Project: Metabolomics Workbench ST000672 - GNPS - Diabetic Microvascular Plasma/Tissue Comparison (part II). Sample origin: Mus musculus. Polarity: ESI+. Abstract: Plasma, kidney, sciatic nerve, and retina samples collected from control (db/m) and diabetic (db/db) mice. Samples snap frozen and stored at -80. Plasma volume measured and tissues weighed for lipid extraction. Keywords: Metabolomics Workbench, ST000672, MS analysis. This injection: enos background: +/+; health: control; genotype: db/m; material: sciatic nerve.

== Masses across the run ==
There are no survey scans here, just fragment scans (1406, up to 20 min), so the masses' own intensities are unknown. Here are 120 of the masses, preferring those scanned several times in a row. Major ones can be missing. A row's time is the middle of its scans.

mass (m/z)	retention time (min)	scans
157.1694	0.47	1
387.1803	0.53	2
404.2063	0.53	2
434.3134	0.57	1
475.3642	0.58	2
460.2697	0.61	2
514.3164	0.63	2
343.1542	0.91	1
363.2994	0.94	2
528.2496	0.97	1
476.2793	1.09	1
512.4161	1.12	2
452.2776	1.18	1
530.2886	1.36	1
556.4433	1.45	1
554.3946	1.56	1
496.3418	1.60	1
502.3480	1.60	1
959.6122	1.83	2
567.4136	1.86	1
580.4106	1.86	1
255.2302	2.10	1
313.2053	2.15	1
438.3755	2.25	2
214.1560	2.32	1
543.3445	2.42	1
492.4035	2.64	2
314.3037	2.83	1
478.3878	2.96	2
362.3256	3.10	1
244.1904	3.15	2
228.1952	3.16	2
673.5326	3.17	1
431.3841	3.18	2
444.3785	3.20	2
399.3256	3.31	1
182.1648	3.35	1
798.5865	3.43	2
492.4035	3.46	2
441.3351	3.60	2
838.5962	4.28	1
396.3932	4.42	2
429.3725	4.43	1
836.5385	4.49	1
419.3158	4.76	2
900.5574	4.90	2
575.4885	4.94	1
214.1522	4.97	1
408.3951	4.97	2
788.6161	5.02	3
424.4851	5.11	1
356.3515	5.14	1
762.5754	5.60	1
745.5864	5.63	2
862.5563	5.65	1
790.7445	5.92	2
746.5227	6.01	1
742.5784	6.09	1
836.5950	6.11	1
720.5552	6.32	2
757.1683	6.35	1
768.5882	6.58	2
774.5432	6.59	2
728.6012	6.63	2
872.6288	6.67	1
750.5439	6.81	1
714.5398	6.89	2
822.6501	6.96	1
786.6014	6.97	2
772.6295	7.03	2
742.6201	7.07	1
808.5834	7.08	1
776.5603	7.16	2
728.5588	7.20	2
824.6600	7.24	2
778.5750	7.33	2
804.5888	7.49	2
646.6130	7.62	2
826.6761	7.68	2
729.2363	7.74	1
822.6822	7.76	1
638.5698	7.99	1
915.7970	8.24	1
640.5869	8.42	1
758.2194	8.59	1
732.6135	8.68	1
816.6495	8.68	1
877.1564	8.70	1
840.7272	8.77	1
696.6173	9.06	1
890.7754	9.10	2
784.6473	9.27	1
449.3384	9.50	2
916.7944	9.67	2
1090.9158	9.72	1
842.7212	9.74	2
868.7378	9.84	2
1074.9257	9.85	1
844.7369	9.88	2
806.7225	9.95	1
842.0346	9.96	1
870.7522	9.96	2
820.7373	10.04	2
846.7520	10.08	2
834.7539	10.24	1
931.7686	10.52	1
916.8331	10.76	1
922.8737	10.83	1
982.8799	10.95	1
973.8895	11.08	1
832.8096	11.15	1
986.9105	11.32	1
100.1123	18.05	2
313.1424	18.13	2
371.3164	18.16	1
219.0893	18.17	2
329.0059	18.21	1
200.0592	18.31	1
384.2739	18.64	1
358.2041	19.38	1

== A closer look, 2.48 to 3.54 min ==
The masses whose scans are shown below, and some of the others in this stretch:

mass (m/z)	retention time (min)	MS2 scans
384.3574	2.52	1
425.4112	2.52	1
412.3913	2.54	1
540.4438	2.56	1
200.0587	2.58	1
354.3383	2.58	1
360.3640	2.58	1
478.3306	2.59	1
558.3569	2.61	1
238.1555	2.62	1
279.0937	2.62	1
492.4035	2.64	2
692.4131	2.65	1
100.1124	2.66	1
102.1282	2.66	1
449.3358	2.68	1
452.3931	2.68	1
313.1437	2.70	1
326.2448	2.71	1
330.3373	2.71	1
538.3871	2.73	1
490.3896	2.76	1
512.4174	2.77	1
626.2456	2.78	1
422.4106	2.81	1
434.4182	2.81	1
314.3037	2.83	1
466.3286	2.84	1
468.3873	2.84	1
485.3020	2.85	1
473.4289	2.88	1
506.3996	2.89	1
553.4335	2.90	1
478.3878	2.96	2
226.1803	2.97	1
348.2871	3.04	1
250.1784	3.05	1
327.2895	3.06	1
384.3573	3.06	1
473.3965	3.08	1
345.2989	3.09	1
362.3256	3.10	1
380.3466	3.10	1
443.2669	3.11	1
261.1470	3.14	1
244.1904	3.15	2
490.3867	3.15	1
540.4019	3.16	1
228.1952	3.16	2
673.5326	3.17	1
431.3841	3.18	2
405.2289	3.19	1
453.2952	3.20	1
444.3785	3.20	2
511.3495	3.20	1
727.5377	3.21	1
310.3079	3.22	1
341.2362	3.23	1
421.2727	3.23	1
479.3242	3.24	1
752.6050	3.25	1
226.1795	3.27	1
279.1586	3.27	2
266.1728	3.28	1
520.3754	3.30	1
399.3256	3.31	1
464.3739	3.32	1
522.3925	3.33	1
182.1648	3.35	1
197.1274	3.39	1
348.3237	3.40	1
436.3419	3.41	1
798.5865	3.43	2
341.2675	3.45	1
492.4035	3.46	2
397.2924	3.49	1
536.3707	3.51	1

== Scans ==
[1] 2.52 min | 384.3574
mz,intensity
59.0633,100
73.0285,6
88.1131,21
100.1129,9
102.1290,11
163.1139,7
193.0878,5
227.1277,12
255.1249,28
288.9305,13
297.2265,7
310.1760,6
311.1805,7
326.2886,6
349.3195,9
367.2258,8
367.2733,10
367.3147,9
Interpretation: Fragments with one fitting formula: 102.1290 C6H16N+, 100.1129 C6H14N+, 88.1131 C5H14N+, 73.0285 C3H5O2+.

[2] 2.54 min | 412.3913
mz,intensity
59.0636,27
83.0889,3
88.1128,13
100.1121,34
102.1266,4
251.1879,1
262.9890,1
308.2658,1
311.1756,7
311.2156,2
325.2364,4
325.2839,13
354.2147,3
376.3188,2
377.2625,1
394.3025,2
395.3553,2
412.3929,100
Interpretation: Fragments with one fitting formula: 100.1121 C6H14N+, 88.1128 C5H14N+.

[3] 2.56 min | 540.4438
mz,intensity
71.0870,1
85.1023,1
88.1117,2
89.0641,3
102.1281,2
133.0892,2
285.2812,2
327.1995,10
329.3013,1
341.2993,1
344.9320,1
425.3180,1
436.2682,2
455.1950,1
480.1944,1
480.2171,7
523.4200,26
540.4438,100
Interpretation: C28H62NO8+; most likely C28H58O8 as [M+NH4]+. No structure assigned. A better scan would help confirm this. Confidence 0.73.
Candidates for C28H58O8 [M+NH4]+, with the chance of each: CCCCCCCCCCCCCCOCCOCCOCCOCCOCCOCCOCCO 0.19 | CCCCCCCCCCCCC(C)OCCOCCOCCOCCOCCOCCOCCO (in silico) 0.04 | something else 0.77
Peaks: 540.4438 precursor | 523.4200 C28H59O8+ | 285.2812 C18H37O2+

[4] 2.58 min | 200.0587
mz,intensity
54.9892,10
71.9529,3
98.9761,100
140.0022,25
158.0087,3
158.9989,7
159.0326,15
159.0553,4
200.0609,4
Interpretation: Likely calcium adduct ion: CaC7H14NO3+. Confidence 0.58.

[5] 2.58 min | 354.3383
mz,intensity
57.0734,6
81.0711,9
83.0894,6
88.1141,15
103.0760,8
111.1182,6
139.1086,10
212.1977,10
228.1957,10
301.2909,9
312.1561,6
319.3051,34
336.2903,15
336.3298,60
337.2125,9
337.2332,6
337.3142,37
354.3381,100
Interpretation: Ion formula C22H44NO2+; adduct and structure open. A better scan would help confirm this.

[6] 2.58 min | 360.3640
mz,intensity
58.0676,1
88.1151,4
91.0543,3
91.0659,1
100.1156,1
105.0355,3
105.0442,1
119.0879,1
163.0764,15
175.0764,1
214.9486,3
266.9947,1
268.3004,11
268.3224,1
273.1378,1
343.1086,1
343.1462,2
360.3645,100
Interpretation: Ion formula C25H46N+; adduct and structure open.

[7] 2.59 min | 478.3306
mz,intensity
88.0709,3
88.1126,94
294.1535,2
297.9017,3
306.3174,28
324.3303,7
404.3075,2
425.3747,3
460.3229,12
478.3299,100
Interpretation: Losses from the precursor: H2O to 460.3229. Formula candidates: C31H44NO3+, score 0.89. Top candidate: [M+H]+ of C31H43NO3. Under C31H44NO3+: assigned ions: 460.3229 C31H42NO2+, 88.1126 C5H14N+.

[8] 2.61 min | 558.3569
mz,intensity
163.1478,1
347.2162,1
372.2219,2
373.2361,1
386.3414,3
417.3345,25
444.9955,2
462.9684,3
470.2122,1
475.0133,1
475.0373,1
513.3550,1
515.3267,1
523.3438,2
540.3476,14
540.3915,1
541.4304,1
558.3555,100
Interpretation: Fragments are those of a lysophosphatidylethanolamine. Mass fits LPE 24:4, C29H52NO7P, as [M+H]+.
Peaks: 558.3555 precursor | 540.3476 C29H51NO6P+ | 417.3345 C27H45O3+ | 386.3414 C26H44NO+ | 373.2361 C16H38O7P+

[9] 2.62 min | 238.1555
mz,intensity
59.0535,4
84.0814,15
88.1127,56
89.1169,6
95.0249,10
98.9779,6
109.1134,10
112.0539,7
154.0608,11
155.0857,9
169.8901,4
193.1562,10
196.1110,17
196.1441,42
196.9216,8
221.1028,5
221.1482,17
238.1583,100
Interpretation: Losses from the precursor: C5H7NO3 to 109.1134. Fragments with one fitting formula: 154.0608 C6H8N3O2+, 88.1127 C5H14N+, 84.0814 C5H10N+. Formula candidates: C12H20N3O2+, score 0.14.

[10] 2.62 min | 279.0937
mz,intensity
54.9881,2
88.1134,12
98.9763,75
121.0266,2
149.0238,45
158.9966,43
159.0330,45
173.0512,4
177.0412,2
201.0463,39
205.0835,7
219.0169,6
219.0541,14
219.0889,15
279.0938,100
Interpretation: Ion formula C18H16OP+; adduct and structure open. Much of the strong signal is not assigned to this ion.

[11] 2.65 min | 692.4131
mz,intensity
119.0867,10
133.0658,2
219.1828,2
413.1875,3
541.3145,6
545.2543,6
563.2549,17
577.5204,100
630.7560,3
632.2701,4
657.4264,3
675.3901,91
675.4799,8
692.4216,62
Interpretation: Losses from the precursor: NH3 to 675.3901. Fragments with one fitting formula: 119.0867 C9H11+.

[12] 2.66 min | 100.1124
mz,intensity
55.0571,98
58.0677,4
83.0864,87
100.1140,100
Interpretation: Losses from the precursor: NH3 to 83.0864. Fragments with one fitting formula: 83.0864 C6H11+.

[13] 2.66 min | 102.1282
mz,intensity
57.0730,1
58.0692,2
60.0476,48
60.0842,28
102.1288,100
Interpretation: Ion formula probably C6H16N+.

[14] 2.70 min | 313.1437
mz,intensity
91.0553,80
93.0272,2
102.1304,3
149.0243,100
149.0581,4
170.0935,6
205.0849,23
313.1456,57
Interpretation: Ion formula C19H21O4+; adduct and structure open. Confidence 1.00. Likely class: Benzene and substituted derivatives.
Peaks: 313.1456 precursor | 205.0849 C12H13O3+ | 149.0243 C8H5O3+ | 91.0553 C7H7+

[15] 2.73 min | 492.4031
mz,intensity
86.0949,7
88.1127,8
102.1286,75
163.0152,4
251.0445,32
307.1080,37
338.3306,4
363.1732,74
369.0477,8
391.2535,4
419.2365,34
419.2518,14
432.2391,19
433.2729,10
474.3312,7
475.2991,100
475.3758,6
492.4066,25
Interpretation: Fragments with one fitting formula: 102.1286 C6H16N+, 88.1127 C5H14N+.

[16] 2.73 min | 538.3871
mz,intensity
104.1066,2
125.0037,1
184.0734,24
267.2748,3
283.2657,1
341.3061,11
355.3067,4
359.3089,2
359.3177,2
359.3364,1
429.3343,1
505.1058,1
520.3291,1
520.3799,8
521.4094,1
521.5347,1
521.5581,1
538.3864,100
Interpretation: [M+H]+ of LPC 19:0, C27H56NO7P (rule-based lipid annotation).
Peaks: 538.3864 precursor | 520.3799 C27H55NO6P+ | 359.3177 C21H43O4+ | 341.3061 C21H41O3+ | 184.0734 C5H15NO4P+ | 104.1066 C5H14NO+

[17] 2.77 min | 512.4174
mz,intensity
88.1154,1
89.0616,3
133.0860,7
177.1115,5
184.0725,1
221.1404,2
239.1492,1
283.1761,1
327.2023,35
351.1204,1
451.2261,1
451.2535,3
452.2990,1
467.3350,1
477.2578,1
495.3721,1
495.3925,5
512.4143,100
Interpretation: C26H58NO8+; most likely C26H54O8 as [M+NH4]+. No structure assigned. Confidence 0.95. Likely class: Organooxygen compounds.
Candidates for C26H54O8 [M+NH4]+, with the chance of each: Dodecylheptaglycol, CCCCCCCCCCCCOCCOCCOCCOCCOCCOCCOCCO 0.14 | CCCCCCCCCCC(C)OCCOCCOCCOCCOCCOCCOCCO (in silico) 0.07 | CCCCCCCC(CCCC)OCCOCCOCCOCCOCCOCCOCCO 0.06 | something else 0.73
Peaks: 512.4143 precursor | 495.3925 C26H55O8+ | 327.2023 C14H31O8+ | 221.1404 C10H21O5+ | 177.1115 C8H17O4+ | 133.0860 C6H13O3+

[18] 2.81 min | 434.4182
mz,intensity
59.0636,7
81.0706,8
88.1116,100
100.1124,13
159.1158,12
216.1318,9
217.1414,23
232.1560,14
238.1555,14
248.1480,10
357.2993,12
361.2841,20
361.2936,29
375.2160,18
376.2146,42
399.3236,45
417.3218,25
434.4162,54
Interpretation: Fragments with one fitting formula: 100.1124 C6H14N+, 88.1116 C5H14N+, 81.0706 C6H9+.

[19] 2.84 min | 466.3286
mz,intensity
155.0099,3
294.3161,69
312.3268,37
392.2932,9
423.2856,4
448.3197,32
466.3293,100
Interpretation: Ion formula C23H49NO6P+; adduct and structure open. Confidence 1.00. Likely class: Glycerophospholipids.
Peaks: 466.3293 precursor | 448.3197 C23H47NO5P+ | 423.2856 C21H44O6P+ | 392.2932 C20H43NO4P+ | 312.3268 C20H42NO+ | 294.3161 C20H40N+ | 155.0099 C3H8O5P+

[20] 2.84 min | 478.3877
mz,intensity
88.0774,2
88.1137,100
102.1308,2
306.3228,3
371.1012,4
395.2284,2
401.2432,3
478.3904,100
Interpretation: Ion formula probably C29H52NO4+. A better scan would help confirm this.

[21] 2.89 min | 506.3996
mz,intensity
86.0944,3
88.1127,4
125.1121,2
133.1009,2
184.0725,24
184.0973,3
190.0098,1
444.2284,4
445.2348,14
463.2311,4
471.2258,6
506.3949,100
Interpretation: Fragments with one fitting formula: 133.1009 C10H13+, 88.1127 C5H14N+.

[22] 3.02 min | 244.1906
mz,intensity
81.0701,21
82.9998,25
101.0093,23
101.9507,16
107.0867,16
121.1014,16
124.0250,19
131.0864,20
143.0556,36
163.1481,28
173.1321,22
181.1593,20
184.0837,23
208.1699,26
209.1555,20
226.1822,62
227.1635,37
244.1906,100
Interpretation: Ion formula C13H26NO3+; adduct and structure open. Confidence 1.00.
Candidates for C13H25NO3 [M+H]+, with the chance of each: 13-amino-13-oxotridecanoic acid, NC(=O)CCCCCCCCCCCC(=O)O (in silico) 0.11 | something else 0.89
Peaks: 244.1906 precursor | 227.1635 C13H23O3+ | 226.1822 C13H24NO2+ | 208.1699 C13H22NO+ | 181.1593 C12H21O+ | 173.1321 C13H17+ | 163.1481 C12H19+ | 131.0864 C10H11+ | 121.1014 C9H13+ | 107.0867 C8H11+ | 81.0701 C6H9+

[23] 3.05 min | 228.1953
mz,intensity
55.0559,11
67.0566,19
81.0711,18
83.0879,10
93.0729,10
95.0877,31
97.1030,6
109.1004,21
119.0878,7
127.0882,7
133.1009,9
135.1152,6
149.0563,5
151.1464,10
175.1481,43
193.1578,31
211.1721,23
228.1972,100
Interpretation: Ion formula C13H26NO2+; adduct and structure open.

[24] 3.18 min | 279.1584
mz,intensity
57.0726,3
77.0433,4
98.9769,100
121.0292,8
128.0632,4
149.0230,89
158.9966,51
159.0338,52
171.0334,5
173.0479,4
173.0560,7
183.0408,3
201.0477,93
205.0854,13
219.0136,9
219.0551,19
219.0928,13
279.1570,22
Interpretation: Likely calcium adduct ion: CaC10H27N2O4+. Confidence 0.73.

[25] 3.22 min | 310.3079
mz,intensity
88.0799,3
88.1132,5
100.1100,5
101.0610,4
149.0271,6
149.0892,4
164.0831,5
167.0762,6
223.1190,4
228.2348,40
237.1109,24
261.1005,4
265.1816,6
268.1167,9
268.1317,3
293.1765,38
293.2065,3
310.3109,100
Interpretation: Ion formula probably C20H40NO+. A better scan would help confirm this.

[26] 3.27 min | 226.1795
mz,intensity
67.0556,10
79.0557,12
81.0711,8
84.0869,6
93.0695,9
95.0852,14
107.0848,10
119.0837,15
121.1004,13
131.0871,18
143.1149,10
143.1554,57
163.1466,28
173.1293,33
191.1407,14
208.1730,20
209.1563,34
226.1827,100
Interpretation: Fragments with one fitting formula: 95.0852 C7H11+, 93.0695 C7H9+, 81.0711 C6H9+.

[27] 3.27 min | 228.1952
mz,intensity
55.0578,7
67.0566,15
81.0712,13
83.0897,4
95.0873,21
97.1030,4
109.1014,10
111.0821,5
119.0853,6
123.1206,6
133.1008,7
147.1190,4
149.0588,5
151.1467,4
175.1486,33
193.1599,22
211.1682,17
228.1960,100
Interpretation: Ion formula C13H26NO2+; adduct and structure open. Confidence 1.00. Likely class: Fatty Acyls.
Peaks: 228.1960 precursor | 211.1682 C13H23O2+ | 193.1599 C13H21O+ | 175.1486 C13H19+ | 133.1008 C10H13+ | 119.0853 C9H11+ | 109.1014 C8H13+

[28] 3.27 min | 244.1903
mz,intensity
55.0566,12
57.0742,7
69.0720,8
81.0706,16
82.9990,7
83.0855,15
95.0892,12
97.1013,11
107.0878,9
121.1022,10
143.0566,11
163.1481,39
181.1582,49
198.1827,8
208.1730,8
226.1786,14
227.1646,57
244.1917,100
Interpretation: Ion formula C13H26NO3+; adduct and structure open. Confidence 1.00.
Peaks: 244.1917 precursor | 227.1646 C13H23O3+ | 181.1582 C12H21O+ | 163.1481 C12H19+ | 121.1022 C9H13+ | 97.1013 C7H13+ | 83.0855 C6H11+ | 81.0706 C6H9+

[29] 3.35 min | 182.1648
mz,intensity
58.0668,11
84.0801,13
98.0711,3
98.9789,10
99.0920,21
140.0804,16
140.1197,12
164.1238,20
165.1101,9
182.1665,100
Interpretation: Ion formula probably C10H20N3+.

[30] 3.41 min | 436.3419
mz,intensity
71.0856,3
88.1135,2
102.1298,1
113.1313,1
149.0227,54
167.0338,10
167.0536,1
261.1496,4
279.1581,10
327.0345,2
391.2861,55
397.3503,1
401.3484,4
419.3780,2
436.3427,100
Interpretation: C26H46NO4+; most likely C26H42O4 as [M+NH4]+. No structure assigned. Confidence 0.94. Likely class: Benzene and substituted derivatives.
Peaks: 436.3427 precursor | 391.2861 C24H39O4+ | 279.1581 C16H23O4+ | 167.0338 C8H7O4+ | 149.0227 C8H5O3+ | 71.0856 C5H11+

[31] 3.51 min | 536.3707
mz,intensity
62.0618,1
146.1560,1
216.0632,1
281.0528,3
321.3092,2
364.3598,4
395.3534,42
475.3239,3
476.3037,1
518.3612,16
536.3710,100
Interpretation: lysophosphatidylethanolamine; LPE 22:1; C27H54NO7P; [M+H]+.
Peaks: 536.3710 precursor | 518.3612 C27H53NO6P+ | 395.3534 C25H47O3+ | 364.3598 C24H46NO+

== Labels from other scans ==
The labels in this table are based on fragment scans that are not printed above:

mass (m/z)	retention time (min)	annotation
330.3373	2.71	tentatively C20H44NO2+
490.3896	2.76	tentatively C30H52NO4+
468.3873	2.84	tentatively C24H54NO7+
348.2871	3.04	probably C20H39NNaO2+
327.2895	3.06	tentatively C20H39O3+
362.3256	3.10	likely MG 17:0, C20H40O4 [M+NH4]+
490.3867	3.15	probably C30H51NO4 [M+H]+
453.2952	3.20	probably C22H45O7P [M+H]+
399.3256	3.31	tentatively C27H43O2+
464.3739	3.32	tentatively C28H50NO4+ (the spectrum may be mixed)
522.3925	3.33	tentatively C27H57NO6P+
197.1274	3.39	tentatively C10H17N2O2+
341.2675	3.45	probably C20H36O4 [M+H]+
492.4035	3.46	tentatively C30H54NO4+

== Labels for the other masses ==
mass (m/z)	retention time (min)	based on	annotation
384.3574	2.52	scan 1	not assigned
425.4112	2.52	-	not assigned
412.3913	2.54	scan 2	not assigned
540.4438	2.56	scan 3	probably C28H58O8 [M+NH4]+
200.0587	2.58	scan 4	probably a calcium adduct ion
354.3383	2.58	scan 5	probably C22H44NO2+
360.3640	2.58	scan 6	probably C25H46N+
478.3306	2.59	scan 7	not assigned
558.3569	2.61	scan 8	LPE 24:4, C29H52NO7P [M+H]+
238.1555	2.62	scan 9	not assigned
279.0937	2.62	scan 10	probably C18H16OP+ (the spectrum may be mixed)
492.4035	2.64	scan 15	not assigned
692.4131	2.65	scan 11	not assigned
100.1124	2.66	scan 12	not assigned
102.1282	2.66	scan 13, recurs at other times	tentatively C6H16N+ (perhaps background, or a peak's tail)
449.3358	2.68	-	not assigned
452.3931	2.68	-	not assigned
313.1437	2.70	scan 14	C19H21O4+
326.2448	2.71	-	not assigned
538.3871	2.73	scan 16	LPC 19:0, C27H56NO7P [M+H]+
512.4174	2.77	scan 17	probably C26H54O8 [M+NH4]+
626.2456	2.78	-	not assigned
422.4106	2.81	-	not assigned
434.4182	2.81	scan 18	not assigned
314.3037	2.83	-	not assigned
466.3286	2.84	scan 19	C23H49NO6P+
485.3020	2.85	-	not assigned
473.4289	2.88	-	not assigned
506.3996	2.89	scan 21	not assigned
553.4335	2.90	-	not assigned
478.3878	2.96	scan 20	tentatively C29H52NO4+
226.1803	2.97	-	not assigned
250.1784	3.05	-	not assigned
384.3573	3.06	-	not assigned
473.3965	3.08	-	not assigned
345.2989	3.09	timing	probably [M+H]+ of the molecule that gives 362.3256 (likely MG 17:0)
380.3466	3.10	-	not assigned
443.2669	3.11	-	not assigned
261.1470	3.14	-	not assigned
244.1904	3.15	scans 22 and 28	C13H26NO3+
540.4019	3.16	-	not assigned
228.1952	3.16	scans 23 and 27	probably C13H26NO2+
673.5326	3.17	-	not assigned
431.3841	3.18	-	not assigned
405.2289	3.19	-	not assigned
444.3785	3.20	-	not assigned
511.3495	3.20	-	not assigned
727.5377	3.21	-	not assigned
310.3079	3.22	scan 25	tentatively C20H40NO+
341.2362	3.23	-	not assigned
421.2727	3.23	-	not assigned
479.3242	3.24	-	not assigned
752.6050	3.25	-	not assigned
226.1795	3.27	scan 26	not assigned
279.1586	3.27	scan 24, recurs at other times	probably a calcium adduct ion (perhaps background, or a peak's tail)
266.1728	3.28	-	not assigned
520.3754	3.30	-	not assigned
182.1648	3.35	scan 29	tentatively C10H20N3+
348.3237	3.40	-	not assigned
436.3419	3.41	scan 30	probably C26H42O4 [M+NH4]+
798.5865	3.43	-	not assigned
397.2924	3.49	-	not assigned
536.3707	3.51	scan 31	LPE 22:1, C27H54NO7P [M+H]+

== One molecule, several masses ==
- At 3.10 min, 2 masses probably come from one molecule, likely MG 17:0 (C20H40O4): 362.3256 [M+NH4]+ and 345.2989 [M+H]+.